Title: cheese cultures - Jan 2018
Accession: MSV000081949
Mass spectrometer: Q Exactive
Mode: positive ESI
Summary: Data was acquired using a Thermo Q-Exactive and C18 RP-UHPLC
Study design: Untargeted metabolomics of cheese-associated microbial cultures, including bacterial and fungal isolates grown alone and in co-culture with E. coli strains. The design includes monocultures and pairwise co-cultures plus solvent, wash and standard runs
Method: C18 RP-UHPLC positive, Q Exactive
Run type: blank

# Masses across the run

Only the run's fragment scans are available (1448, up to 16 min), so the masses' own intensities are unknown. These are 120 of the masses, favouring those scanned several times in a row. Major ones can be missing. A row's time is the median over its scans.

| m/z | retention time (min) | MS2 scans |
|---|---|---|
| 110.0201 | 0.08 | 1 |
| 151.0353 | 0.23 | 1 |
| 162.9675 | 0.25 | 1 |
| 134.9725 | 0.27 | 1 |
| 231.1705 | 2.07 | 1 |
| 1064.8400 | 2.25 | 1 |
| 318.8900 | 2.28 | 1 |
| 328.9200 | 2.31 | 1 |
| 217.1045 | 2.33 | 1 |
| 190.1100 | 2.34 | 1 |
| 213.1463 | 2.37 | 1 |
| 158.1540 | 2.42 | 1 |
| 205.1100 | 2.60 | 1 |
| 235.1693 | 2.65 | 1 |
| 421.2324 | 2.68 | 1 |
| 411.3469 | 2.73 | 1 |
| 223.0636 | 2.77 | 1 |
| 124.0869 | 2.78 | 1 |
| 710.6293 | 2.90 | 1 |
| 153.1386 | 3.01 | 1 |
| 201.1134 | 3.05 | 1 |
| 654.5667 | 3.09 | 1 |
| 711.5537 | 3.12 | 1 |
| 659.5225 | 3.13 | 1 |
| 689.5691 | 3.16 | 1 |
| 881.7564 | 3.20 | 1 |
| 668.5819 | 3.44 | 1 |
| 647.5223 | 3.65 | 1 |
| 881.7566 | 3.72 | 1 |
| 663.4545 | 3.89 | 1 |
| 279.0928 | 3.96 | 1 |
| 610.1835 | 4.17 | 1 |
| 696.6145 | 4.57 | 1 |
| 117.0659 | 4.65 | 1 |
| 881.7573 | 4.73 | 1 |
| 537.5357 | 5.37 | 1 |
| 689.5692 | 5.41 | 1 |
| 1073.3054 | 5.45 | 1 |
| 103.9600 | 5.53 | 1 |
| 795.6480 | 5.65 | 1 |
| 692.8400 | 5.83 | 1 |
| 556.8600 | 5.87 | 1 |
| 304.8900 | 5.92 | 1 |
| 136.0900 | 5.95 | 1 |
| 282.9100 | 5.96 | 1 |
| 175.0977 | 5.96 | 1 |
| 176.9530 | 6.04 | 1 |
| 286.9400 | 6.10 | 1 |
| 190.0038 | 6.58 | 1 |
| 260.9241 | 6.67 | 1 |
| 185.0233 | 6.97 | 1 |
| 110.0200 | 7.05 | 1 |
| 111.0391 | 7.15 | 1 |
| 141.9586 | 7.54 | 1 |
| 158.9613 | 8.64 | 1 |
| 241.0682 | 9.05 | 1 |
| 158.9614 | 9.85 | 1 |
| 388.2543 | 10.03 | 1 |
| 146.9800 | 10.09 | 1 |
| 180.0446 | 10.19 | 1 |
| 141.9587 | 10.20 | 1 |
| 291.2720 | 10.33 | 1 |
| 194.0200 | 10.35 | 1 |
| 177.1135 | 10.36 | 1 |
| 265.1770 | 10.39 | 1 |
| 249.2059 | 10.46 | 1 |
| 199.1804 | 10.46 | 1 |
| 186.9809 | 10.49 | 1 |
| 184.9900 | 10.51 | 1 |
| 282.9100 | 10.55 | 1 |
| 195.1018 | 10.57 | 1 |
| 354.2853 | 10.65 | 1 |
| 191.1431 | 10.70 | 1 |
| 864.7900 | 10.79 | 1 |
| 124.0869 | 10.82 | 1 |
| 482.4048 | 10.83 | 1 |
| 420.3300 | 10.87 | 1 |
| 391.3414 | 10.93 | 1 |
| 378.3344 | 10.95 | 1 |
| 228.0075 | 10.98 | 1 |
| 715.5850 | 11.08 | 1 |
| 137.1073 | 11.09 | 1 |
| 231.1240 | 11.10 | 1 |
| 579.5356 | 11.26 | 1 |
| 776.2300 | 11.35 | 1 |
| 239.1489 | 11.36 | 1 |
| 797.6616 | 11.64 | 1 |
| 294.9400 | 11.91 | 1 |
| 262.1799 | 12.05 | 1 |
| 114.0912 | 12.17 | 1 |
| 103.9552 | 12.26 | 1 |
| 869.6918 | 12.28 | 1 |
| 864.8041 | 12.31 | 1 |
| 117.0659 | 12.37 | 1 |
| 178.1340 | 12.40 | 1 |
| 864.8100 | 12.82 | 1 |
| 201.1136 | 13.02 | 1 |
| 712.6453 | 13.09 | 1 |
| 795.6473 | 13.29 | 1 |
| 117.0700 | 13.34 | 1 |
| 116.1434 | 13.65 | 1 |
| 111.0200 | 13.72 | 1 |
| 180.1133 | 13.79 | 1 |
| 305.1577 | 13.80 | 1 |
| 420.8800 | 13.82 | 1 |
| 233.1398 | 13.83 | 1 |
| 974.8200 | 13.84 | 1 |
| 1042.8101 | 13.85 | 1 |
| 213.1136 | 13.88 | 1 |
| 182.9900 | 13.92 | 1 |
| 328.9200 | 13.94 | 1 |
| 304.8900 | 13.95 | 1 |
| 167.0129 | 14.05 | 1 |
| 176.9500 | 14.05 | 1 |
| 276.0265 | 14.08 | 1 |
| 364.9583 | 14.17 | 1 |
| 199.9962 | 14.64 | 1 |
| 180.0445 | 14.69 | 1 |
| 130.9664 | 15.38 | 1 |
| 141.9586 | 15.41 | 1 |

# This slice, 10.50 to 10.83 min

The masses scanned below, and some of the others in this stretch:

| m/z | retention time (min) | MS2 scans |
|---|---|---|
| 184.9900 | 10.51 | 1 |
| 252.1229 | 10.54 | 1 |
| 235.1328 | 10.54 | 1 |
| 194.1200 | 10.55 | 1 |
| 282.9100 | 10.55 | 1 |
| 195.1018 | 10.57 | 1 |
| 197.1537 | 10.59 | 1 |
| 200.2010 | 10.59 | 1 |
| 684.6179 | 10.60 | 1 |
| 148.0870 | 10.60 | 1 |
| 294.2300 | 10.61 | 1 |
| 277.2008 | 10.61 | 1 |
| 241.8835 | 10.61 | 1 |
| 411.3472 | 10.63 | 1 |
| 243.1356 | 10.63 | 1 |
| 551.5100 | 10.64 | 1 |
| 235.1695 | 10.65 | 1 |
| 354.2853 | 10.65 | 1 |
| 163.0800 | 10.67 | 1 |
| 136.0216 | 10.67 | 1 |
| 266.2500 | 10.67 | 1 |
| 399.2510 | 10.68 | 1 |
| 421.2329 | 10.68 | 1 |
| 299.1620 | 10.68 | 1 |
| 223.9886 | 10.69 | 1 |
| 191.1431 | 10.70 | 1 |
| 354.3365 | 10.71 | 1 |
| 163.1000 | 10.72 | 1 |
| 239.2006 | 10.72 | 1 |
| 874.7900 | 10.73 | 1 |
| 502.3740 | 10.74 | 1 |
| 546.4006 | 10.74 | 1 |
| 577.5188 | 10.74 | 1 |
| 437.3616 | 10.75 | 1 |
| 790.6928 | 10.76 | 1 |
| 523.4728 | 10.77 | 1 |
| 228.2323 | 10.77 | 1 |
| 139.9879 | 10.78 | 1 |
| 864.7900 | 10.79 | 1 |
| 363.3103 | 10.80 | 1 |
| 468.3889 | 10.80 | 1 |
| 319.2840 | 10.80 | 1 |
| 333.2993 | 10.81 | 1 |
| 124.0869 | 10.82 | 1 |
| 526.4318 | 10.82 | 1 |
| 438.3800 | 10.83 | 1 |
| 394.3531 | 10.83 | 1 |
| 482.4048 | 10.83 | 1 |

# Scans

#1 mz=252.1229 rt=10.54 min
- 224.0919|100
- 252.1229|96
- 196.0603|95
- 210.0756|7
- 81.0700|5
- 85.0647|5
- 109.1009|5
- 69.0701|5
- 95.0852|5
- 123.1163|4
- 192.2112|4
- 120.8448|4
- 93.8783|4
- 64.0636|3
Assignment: [M+H]+ of C13H17NO4; a weak lead is CCOC(=O)c1cc(C(=O)OCC)c(C)nc1C or something close to it. (p = 0.52). Class: Pyridines and derivatives.
Annotated peaks:
- m/z 252.1229 precursor
- m/z 224.0919 C11H14NO4+ (loss of C2H4)
- m/z 210.0756 C10H12NO4+ (loss of C3H6)
- m/z 196.0603 C9H10NO4+ (loss of C4H8)
- m/z 123.1163 C9H15+
- m/z 109.1009 C8H13+
- m/z 95.0852 C7H11+
- m/z 85.0647 C5H9O+
- m/z 81.0700 C6H9+
- m/z 69.0701 C5H9+
Ranked candidates for C13H17NO4 [M+H]+:
- CCOC(=O)c1cc(C(=O)OCC)c(C)nc1C, p=0.42
- diethyl 2-ethylpyridine-3,5-dicarboxylate, CCOC(=O)c1cnc(CC)c(C(=O)OCC)c1, p=0.08
- not listed, p=0.50

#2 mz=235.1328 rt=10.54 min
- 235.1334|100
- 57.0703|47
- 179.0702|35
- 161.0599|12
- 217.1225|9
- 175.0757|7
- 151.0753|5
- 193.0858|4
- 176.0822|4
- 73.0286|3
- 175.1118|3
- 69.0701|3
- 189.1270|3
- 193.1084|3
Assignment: The ion is C14H19O3+. (p = 1.00).
Annotated peaks:
- m/z 235.1334 precursor
- m/z 217.1225 C14H17O2+ (loss of H2O)
- m/z 193.0858 C11H13O3+ (loss of C3H6)
- m/z 189.1270 C13H17O+ (loss of CH2O2)
- m/z 179.0702 C10H11O3+ (loss of C4H8)
- m/z 175.1118 C12H15O+ (loss of C2H4O2)
- m/z 175.0757 C11H11O2+ (loss of C3H8O)
- m/z 161.0599 C10H9O2+ (loss of C4H10O)
- m/z 151.0753 C9H11O2+ (loss of C5H8O)
- m/z 73.0286 C3H5O2+
- m/z 69.0701 C5H9+
- m/z 57.0703 C4H9+

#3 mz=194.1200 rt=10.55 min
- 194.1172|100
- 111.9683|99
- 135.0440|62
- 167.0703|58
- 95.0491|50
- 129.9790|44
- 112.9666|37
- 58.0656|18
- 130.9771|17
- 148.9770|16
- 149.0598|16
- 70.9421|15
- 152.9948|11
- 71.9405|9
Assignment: By mass alone: 58.0656 C3H8N+.

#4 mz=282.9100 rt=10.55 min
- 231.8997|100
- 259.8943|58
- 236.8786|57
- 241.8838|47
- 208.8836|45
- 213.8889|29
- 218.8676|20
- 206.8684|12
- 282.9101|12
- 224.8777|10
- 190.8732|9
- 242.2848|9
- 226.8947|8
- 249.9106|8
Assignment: Likely inorganic or metal-containing ion. (p = 0.80)

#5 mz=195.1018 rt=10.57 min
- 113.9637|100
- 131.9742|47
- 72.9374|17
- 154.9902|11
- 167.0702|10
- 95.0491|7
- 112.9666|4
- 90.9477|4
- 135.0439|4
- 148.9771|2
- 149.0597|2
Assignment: Best ion formula, uncertain: C11H15O3+. Much of the strong signal is not assigned to this ion.

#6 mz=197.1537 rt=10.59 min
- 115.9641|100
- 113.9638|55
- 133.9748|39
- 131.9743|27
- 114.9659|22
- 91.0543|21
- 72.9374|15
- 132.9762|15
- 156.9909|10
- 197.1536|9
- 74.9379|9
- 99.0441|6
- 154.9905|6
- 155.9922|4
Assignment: Best ion formula, uncertain: C12H21O2+. Much of the strong signal is not assigned to this ion.

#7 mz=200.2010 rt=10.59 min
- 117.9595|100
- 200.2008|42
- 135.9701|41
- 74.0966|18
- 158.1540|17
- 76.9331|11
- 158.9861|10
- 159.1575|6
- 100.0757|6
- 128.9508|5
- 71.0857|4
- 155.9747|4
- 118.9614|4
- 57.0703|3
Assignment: C12H26NO+; most likely C12H25NO as [M+H]+. No structure assigned. Much of the strong signal is not assigned to this ion.

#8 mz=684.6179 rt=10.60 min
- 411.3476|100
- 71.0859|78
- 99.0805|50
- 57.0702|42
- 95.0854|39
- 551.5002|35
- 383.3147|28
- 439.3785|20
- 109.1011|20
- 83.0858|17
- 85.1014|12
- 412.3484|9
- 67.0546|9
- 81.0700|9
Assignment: C41H82NO6+; most likely C41H78O6 as [M+NH4]+. No structure assigned. (p = 0.99). Class: Glycerolipids.
Annotated peaks:
- m/z 439.3785 C27H51O4+
- m/z 411.3476 C25H47O4+
- m/z 383.3147 C23H43O4+
- m/z 109.1011 C8H13+
- m/z 99.0805 C6H11O+
- m/z 95.0854 C7H11+
- m/z 85.1014 C6H13+
- m/z 83.0858 C6H11+
- m/z 81.0700 C6H9+
- m/z 71.0859 C5H11+
- m/z 67.0546 C5H7+
- m/z 57.0702 C4H9+

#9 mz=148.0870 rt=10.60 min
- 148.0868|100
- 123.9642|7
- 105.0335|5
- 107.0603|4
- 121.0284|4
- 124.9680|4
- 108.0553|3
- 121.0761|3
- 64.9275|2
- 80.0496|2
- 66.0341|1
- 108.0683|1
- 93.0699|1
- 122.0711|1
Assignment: The ion is C8H10N3+.

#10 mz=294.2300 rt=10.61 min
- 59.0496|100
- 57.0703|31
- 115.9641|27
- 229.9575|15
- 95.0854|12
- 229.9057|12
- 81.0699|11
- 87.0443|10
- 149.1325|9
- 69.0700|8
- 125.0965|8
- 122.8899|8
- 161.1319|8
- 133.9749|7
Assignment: By mass alone: 87.0443 C4H7O2+, 81.0699 C6H9+, 69.0700 C5H9+, 59.0496 C3H7O+, 57.0703 C4H9+.

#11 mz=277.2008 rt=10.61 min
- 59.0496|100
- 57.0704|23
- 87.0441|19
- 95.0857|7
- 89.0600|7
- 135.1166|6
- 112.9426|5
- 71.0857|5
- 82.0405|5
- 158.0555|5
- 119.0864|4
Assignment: C14H29O5+; most likely C14H28O5 as [M+H]+. No structure assigned. (p = 0.95).
Annotated peaks:
- m/z 135.1166 C10H15+
- m/z 119.0864 C9H11+
- m/z 95.0857 C7H11+
- m/z 89.0600 C4H9O2+
- m/z 87.0441 C4H7O2+
- m/z 71.0857 C5H11+
- m/z 59.0496 C3H7O+
- m/z 57.0704 C4H9+

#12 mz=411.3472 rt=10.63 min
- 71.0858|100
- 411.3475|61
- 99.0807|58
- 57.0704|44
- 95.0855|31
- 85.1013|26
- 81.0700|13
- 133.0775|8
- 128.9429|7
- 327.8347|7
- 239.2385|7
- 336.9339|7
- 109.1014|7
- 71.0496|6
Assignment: The ion is C25H47O4+. (p = 1.00). Class: Glycerolipids.
Annotated peaks:
- m/z 411.3475 precursor
- m/z 109.1014 C8H13+
- m/z 99.0807 C6H11O+
- m/z 95.0855 C7H11+
- m/z 85.1013 C6H13+
- m/z 81.0700 C6H9+
- m/z 71.0858 C5H11+
- m/z 71.0496 C4H7O+
- m/z 57.0704 C4H9+

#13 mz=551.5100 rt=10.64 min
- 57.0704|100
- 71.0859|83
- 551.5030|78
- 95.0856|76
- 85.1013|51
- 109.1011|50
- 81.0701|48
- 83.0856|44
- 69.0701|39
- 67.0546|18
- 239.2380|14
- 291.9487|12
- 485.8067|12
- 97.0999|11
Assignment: By mass alone: 109.1011 C8H13+, 95.0856 C7H11+, 85.1013 C6H13+, 83.0856 C6H11+, 81.0701 C6H9+, 71.0859 C5H11+, 69.0701 C5H9+, 67.0546 C5H7+, 57.0704 C4H9+.

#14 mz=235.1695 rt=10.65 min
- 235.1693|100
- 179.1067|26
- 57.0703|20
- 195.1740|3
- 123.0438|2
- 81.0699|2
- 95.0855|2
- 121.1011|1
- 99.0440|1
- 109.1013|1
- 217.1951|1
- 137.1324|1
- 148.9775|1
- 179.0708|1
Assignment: [M+H]+ of C15H22O2; a weak lead is 3,5-Ditert-butyl-4-hydroxybenzaldehyde, CC(C)(C)c1cc(C=O)cc(C(C)(C)C)c1O or something close to it. (p = 0.57).
Annotated peaks:
- m/z 235.1693 precursor
- m/z 179.1067 C11H15O2+ (loss of C4H8)
- m/z 137.1324 C10H17+ (loss of C5H6O2)
- m/z 123.0438 C7H7O2+
- m/z 121.1011 C9H13+
- m/z 109.1013 C8H13+
- m/z 99.0440 C5H7O2+
- m/z 95.0855 C7H11+
- m/z 81.0699 C6H9+
- m/z 57.0703 C4H9+
Ranked candidates for C15H22O2 [M+H]+:
- 3,5-Ditert-butyl-4-hydroxybenzaldehyde, CC(C)(C)c1cc(C=O)cc(C(C)(C)C)c1O, p=0.44
- 3,5-Di-tert-butylsalicylaldehyde, CC(C)(C)c1cc(C=O)c(O)c(C(C)(C)C)c1, p=0.06
- not listed, p=0.50

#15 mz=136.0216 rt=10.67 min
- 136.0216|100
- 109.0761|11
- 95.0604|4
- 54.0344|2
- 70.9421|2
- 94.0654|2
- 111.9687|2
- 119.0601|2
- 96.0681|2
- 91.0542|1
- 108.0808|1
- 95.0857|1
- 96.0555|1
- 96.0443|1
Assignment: Best ion formula, uncertain: C7H6NS+. The call may need more than this one scan.

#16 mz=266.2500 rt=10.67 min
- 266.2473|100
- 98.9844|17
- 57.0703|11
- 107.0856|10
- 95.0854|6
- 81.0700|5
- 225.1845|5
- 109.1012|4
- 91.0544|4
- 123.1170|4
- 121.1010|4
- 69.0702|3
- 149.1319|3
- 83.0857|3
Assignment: Best ion formula, uncertain: C17H32NO+. (p = 0.79).
Annotated peaks:
- m/z 266.2473 precursor
- m/z 149.1319 C11H17+
- m/z 123.1170 C9H15+
- m/z 121.1010 C9H13+
- m/z 109.1012 C8H13+
- m/z 107.0856 C8H11+
- m/z 95.0854 C7H11+
- m/z 91.0544 C7H7+
- m/z 83.0857 C6H11+
- m/z 81.0700 C6H9+
- m/z 69.0702 C5H9+
- m/z 57.0703 C4H9+

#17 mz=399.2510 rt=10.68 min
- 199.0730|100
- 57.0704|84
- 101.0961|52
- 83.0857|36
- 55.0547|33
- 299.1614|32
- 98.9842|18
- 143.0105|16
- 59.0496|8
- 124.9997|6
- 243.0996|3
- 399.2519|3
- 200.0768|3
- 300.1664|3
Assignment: [M+H]+ of C18H39O7P: Tri(butoxyethyl)phosphate, CCCCOCCOP(=O)(OCCOCCCC)OCCOCCCC, or an isomer much like it. (p = 0.96). Class: Organic phosphoric acids and derivatives.
Annotated peaks:
- m/z 399.2519 precursor
- m/z 299.1614 C12H28O6P+
- m/z 199.0730 C6H16O5P+
- m/z 143.0105 C2H8O5P+
- m/z 124.9997 C2H6O4P+
- m/z 101.0961 C6H13O+
- m/z 98.9842 H4O4P+
- m/z 83.0857 C6H11+
- m/z 59.0496 C3H7O+
- m/z 57.0704 C4H9+
- m/z 55.0547 C4H7+
Ranked candidates for C18H39O7P [M+H]+:
- Tri(butoxyethyl)phosphate, CCCCOCCOP(=O)(OCCOCCCC)OCCOCCCC, p=0.48
- not listed, p=0.52

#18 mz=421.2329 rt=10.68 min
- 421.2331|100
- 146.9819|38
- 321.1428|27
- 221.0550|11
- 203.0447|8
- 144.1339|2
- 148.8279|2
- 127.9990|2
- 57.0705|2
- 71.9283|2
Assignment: Appears at about the same time as scan 17, and the two masses fit one molecule, C18H39O7P, as [M+H]+ there and [M+Na]+ here. That would make the ion C18H39NaO7P+.
Annotated peaks:
- m/z 421.2331 precursor
- m/z 321.1428 C12H27NaO6P+
- m/z 221.0550 C6H15NaO5P+
- m/z 203.0447 C6H13NaO4P+
- m/z 146.9819 C2H5NaO4P+
- m/z 57.0705 C4H9+

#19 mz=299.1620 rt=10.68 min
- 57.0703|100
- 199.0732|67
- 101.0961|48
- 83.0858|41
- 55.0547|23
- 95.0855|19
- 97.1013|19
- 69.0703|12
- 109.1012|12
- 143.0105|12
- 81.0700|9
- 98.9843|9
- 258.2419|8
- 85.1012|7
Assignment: The ion is C12H28O6P+. (p = 0.91). Class: Organic phosphoric acids and derivatives.
Annotated peaks:
- m/z 199.0732 C6H16O5P+
- m/z 143.0105 C2H8O5P+
- m/z 109.1012 C8H13+
- m/z 101.0961 C6H13O+
- m/z 98.9843 H4O4P+
- m/z 97.1013 C7H13+
- m/z 95.0855 C7H11+
- m/z 85.1012 C6H13+
- m/z 83.0858 C6H11+
- m/z 81.0700 C6H9+
- m/z 69.0703 C5H9+
- m/z 57.0703 C4H9+
- m/z 55.0547 C4H7+

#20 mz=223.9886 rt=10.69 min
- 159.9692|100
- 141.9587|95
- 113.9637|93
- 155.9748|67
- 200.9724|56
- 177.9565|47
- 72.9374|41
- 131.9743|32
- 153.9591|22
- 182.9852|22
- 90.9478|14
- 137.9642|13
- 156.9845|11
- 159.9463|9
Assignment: Likely inorganic or metal-containing ion. (p = 0.80)

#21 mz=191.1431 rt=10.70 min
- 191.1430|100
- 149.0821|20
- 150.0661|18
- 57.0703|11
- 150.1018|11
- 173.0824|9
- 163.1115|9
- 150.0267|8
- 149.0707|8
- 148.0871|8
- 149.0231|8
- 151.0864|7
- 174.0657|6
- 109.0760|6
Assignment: Best ion formula, uncertain: C13H19O+. The call may need more than this one scan.

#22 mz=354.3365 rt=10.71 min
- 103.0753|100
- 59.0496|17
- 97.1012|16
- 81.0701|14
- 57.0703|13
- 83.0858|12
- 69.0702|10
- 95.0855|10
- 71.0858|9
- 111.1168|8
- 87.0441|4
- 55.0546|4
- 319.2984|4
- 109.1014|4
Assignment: The ion is C22H44NO2+. (p = 0.99).
Annotated peaks:
- m/z 111.1168 C8H15+
- m/z 103.0753 C5H11O2+
- m/z 97.1012 C7H13+
- m/z 95.0855 C7H11+
- m/z 87.0441 C4H7O2+
- m/z 83.0858 C6H11+
- m/z 81.0701 C6H9+
- m/z 71.0858 C5H11+
- m/z 69.0702 C5H9+
- m/z 59.0496 C3H7O+
- m/z 57.0703 C4H9+

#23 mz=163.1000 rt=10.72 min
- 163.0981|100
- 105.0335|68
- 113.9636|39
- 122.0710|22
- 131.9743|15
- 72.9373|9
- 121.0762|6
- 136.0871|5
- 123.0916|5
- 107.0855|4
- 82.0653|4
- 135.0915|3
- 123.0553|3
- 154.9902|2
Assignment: By mass alone: 121.0762 C7H9N2+, 107.0855 C8H11+.

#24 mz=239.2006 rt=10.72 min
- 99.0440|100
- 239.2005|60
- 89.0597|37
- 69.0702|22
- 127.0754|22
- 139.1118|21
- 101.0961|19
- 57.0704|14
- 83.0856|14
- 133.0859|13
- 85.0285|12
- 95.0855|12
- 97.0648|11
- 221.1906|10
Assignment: The ion is C15H27O2+. (p = 1.00).
Annotated peaks:
- m/z 239.2005 precursor
- m/z 221.1906 C15H25O+ (loss of H2O)
- m/z 139.1118 C9H15O+
- m/z 127.0754 C7H11O2+
- m/z 101.0961 C6H13O+
- m/z 99.0440 C5H7O2+
- m/z 97.0648 C6H9O+
- m/z 95.0855 C7H11+
- m/z 85.0285 C4H5O2+
- m/z 83.0856 C6H11+
- m/z 69.0702 C5H9+
- m/z 57.0704 C4H9+

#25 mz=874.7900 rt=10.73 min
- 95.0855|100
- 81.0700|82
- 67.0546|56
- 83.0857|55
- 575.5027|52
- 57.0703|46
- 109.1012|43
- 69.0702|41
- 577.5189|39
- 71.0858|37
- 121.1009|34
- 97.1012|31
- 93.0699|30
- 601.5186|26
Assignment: Level 3: TG 52:3 | C55H100O6 | [M+NH4]+.
Annotated peaks:
- m/z 601.5186 C39H69O4+
- m/z 577.5189 C37H69O4+
- m/z 575.5027 C37H67O4+
- m/z 121.1009 C9H13+
- m/z 109.1012 C8H13+
- m/z 97.1012 C7H13+
- m/z 95.0855 C7H11+
- m/z 93.0699 C7H9+
- m/z 83.0857 C6H11+
- m/z 81.0700 C6H9+
- m/z 71.0858 C5H11+
- m/z 69.0702 C5H9+
- m/z 67.0546 C5H7+
- m/z 57.0703 C4H9+

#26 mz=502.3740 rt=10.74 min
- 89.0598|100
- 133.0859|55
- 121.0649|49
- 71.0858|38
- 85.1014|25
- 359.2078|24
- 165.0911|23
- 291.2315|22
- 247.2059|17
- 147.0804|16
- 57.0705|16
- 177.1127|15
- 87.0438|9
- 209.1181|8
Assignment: C27H52NO7+; most likely C27H48O7 as [M+NH4]+. No structure assigned. (p = 0.97). Class: Benzene and substituted derivatives.
Annotated peaks:
- m/z 359.2078 C18H31O7+
- m/z 247.2059 C17H27O+
- m/z 209.1181 C12H17O3+
- m/z 165.0911 C10H13O2+
- m/z 147.0804 C10H11O+
- m/z 121.0649 C8H9O+
- m/z 87.0438 C4H7O2+
- m/z 85.1014 C6H13+
- m/z 71.0858 C5H11+
- m/z 57.0705 C4H9+
Ranked candidates for C27H48O7 [M+NH4]+:
- CCCCCCC(C)(C)c1ccc(OCCOCCOCCOCCOCCOCCO)cc1, p=0.21
- CCCCCCCCCc1ccc(OCCOCCOCCOCCOCCOCCO)cc1, p=0.14
- not listed, p=0.65

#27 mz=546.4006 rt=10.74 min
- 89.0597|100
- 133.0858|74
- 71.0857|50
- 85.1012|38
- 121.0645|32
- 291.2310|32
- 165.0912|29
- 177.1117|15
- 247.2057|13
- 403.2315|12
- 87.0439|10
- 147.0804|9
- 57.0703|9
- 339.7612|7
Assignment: [M+NH4]+ of C29H52O8; a weak lead is CCCCCCCCCc1ccc(OCCOCCOCCOCCOCCOCCOCCO)cc1 or something close to it. (p = 0.53). Class: Phenol ethers.
Annotated peaks:
- m/z 403.2315 C20H35O8+
- m/z 291.2310 C19H31O2+
- m/z 247.2057 C17H27O+
- m/z 165.0912 C10H13O2+
- m/z 147.0804 C10H11O+
- m/z 121.0645 C8H9O+
- m/z 87.0439 C4H7O2+
- m/z 85.1012 C6H13+
- m/z 71.0857 C5H11+
- m/z 57.0703 C4H9+
Ranked candidates for C29H52O8 [M+NH4]+:
- CCCCCCCCCc1ccc(OCCOCCOCCOCCOCCOCCOCCO)cc1, p=0.31
- CCCCCCC(C)(C)c1ccc(OCCOCCOCCOCCOCCOCCOCCO)cc1, p=0.06
- CCC(C)CCC(CC)c1ccc(OCCOCCOCCOCCOCCOCCOCCO)cc1, p=0.05
- CC(C)CCCCCCc1ccc(OCCOCCOCCOCCOCCOCCOCCO)cc1, p=0.03
- not listed, p=0.55

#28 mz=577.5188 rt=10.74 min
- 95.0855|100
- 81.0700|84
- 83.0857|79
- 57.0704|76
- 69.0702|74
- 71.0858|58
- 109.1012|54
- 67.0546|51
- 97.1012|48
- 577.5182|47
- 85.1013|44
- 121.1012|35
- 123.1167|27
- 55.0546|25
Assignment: The ion is C37H69O4+. (p = 1.00). Class: Glycerolipids.
Annotated peaks:
- m/z 577.5182 precursor
- m/z 123.1167 C9H15+
- m/z 121.1012 C9H13+
- m/z 109.1012 C8H13+
- m/z 97.1012 C7H13+
- m/z 95.0855 C7H11+
- m/z 85.1013 C6H13+
- m/z 83.0857 C6H11+
- m/z 81.0700 C6H9+
- m/z 71.0858 C5H11+
- m/z 69.0702 C5H9+
- m/z 67.0546 C5H7+
- m/z 57.0704 C4H9+
- m/z 55.0546 C4H7+

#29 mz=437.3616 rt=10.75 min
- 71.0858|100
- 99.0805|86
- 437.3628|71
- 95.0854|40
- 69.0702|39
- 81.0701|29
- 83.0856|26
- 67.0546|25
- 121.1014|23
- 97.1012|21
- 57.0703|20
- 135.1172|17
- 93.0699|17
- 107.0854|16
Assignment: C27H49O4+; most likely C27H50O5 as [M+H-H2O]+. No structure assigned. (p = 0.96). Class: Glycerolipids.
Annotated peaks:
- m/z 437.3628 precursor
- m/z 135.1172 C10H15+
- m/z 121.1014 C9H13+
- m/z 107.0854 C8H11+
- m/z 99.0805 C6H11O+
- m/z 97.1012 C7H13+
- m/z 95.0854 C7H11+
- m/z 93.0699 C7H9+
- m/z 83.0856 C6H11+
- m/z 81.0701 C6H9+
- m/z 71.0858 C5H11+
- m/z 69.0702 C5H9+
- m/z 67.0546 C5H7+
- m/z 57.0703 C4H9+

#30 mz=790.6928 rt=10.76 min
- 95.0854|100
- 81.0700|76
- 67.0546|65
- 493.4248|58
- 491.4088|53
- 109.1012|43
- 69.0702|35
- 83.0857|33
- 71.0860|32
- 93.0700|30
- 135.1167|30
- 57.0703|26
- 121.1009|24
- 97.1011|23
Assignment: [M+NH4]+ of TG 46:3, C49H88O6 (rule-based lipid annotation).
Annotated peaks:
- m/z 493.4248 C31H57O4+
- m/z 491.4088 C31H55O4+
- m/z 135.1167 C10H15+
- m/z 121.1009 C9H13+
- m/z 109.1012 C8H13+
- m/z 97.1011 C7H13+
- m/z 95.0854 C7H11+
- m/z 93.0700 C7H9+
- m/z 83.0857 C6H11+
- m/z 81.0700 C6H9+
- m/z 71.0860 C5H11+
- m/z 69.0702 C5H9+
- m/z 67.0546 C5H7+
- m/z 57.0703 C4H9+

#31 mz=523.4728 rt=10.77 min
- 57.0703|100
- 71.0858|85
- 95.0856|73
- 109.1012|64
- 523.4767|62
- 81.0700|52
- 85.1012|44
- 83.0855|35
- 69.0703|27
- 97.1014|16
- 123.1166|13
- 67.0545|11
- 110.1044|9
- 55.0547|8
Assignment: Tentative formulas, best first: C33H63O4+ 0.88; C34H59N4+ 0.11. Top candidate: [M+H]+ of C33H62O4. If C33H63O4+: assigned product ions: 123.1166 C9H15+, 109.1012 C8H13+, 97.1014 C7H13+, 95.0856 C7H11+, 85.1012 C6H13+, 83.0855 C6H11+, 81.0700 C6H9+, 71.0858 C5H11+, 69.0703 C5H9+, 67.0545 C5H7+, 57.0703 C4H9+, 55.0547 C4H7+.

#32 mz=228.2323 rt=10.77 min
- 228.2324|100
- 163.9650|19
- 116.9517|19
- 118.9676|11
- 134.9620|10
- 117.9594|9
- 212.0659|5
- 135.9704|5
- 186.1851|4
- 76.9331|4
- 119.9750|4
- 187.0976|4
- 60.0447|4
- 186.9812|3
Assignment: Likely inorganic or metal-containing ion. (p = 0.80)

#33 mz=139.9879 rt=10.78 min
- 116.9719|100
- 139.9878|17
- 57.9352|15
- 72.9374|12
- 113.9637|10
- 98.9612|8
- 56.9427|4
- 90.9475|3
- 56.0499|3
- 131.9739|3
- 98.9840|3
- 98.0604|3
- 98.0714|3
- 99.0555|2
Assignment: Likely inorganic or metal-containing ion. (p = 0.80)

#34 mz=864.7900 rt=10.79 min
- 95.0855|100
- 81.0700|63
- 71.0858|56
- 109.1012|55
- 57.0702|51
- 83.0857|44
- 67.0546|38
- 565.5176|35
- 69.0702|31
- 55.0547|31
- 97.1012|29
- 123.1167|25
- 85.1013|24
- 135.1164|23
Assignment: By mass alone: 135.1164 C10H15+, 123.1167 C9H15+, 109.1012 C8H13+, 97.1012 C7H13+, 95.0855 C7H11+, 85.1013 C6H13+, 83.0857 C6H11+, 81.0700 C6H9+, 71.0858 C5H11+, 69.0702 C5H9+, 67.0546 C5H7+, 57.0702 C4H9+, 55.0547 C4H7+.

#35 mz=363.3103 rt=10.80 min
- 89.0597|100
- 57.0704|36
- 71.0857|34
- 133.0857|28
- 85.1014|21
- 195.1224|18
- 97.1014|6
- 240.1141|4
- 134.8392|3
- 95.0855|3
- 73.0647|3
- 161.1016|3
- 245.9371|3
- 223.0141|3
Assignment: C20H42O5, [M+H]+: 3,6,9,12-Tetraoxatetracosan-1-ol or an isomer (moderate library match). CCCCCCCCCCCCOCCOCCOCCOCCO The spectrum does not place double bonds or branches.
Annotated peaks:
- m/z 195.1224 C8H19O5+
- m/z 97.1014 C7H13+
- m/z 85.1014 C6H13+
- m/z 73.0647 C4H9O+
- m/z 71.0857 C5H11+
- m/z 57.0704 C4H9+

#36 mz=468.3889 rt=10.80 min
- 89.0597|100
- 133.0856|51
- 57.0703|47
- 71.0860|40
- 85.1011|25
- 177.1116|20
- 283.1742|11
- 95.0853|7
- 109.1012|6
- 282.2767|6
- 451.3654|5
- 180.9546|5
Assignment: [M+NH4]+ of C24H50O7; a weak lead is Hexaethylene glycol monododecyl ether, CCCCCCCCCCCCOCCOCCOCCOCCOCCOCCO or something close to it. (p = 0.53). Class: Organooxygen compounds.
Annotated peaks:
- m/z 283.1742 C12H27O7+
- m/z 109.1012 C8H13+
- m/z 95.0853 C7H11+
- m/z 85.1011 C6H13+
- m/z 71.0860 C5H11+
- m/z 57.0703 C4H9+
Ranked candidates for C24H50O7 [M+NH4]+:
- Hexaethylene glycol monododecyl ether, CCCCCCCCCCCCOCCOCCOCCOCCOCCOCCO, p=0.34
- not listed, p=0.66

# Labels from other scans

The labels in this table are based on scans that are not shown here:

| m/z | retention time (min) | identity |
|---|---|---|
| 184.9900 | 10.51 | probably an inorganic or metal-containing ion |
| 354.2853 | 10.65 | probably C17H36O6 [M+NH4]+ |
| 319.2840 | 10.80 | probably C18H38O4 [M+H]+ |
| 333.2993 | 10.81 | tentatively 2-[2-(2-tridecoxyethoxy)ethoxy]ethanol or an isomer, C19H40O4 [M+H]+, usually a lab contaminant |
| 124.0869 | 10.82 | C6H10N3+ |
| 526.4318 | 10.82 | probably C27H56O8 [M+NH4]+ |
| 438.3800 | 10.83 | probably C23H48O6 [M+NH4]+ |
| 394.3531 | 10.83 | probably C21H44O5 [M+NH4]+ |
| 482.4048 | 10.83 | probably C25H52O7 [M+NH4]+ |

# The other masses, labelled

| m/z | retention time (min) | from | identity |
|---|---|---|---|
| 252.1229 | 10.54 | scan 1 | tentatively CCOC(=O)c1cc(C(=O)OCC)c(C)nc1C or an isomer, C13H17NO4 [M+H]+ |
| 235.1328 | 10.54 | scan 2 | C14H19O3+ |
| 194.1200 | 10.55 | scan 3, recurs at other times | not assigned (perhaps background, or a peak's tail) |
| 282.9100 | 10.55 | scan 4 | probably an inorganic or metal-containing ion |
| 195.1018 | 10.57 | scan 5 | tentatively C11H15O3+ (the spectrum may be mixed) |
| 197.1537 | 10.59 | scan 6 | tentatively C12H21O2+ (the spectrum may be mixed) |
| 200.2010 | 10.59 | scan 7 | probably C12H25NO [M+H]+ (the spectrum may be mixed) |
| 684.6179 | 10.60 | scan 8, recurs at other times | probably C41H78O6 [M+NH4]+ (perhaps background, or a peak's tail) |
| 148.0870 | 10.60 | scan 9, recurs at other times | probably C8H10N3+ (perhaps background, or a peak's tail) |
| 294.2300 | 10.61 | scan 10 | not assigned |
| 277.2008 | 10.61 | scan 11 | probably C14H28O5 [M+H]+ |
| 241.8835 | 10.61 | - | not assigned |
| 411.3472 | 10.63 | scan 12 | C25H47O4+ |
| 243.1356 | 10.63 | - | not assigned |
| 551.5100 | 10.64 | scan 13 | not assigned |
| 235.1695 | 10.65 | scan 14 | tentatively 3,5-Ditert-butyl-4-hydroxybenzaldehyde or an isomer, C15H22O2 [M+H]+, usually a lab contaminant |
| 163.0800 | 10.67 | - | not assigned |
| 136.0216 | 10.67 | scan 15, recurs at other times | tentatively C7H6NS+ (perhaps background, or a peak's tail) |
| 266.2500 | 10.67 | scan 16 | tentatively C17H32NO+ |
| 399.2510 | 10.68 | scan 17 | Tri(butoxyethyl)phosphate or an isomer, C18H39O7P [M+H]+, usually a lab contaminant |
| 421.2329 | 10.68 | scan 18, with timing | probably [M+Na]+ of the molecule that gives 399.2510 (Tri(butoxyethyl)phosphate or an isomer), usually a lab contaminant |
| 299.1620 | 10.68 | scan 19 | C12H28O6P+ |
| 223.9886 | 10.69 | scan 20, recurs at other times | probably an inorganic or metal-containing ion (perhaps background, or a peak's tail) |
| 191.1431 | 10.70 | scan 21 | tentatively C13H19O+ |
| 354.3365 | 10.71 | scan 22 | C22H44NO2+ |
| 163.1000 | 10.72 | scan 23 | not assigned |
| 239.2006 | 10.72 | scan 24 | C15H27O2+ |
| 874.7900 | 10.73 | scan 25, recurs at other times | TG 52:3, C55H100O6 [M+NH4]+ (perhaps background, or a peak's tail) |
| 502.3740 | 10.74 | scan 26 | probably C27H48O7 [M+NH4]+ |
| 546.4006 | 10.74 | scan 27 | tentatively CCCCCCCCCc1ccc(OCCOCCOCCOCCOCCOCCOCCO)cc1 or an isomer, C29H52O8 [M+NH4]+, usually a lab contaminant |
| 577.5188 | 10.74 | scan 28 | C37H69O4+ |
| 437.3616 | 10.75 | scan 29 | probably C27H50O5 [M+H-H2O]+ |
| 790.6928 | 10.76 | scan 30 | TG 46:3, C49H88O6 [M+NH4]+ |
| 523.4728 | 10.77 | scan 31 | not assigned |
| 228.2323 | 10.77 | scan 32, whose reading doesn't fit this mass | not assigned |
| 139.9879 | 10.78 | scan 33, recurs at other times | probably an inorganic or metal-containing ion (perhaps background, or a peak's tail) |
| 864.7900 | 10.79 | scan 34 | not assigned |
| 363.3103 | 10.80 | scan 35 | tentatively 3,6,9,12-Tetraoxatetracosan-1-ol or an isomer, C20H42O5 [M+H]+, usually a lab contaminant |
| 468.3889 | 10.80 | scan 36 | tentatively Hexaethylene glycol monododecyl ether or an isomer, C24H50O7 [M+NH4]+, usually a lab contaminant |

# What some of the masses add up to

- At 10.68 min, 2 masses probably come from one molecule, Tri(butoxyethyl)phosphate or an isomer (C18H39O7P), usually a lab contaminant: 399.2510 [M+H]+ and 421.2329 [M+Na]+.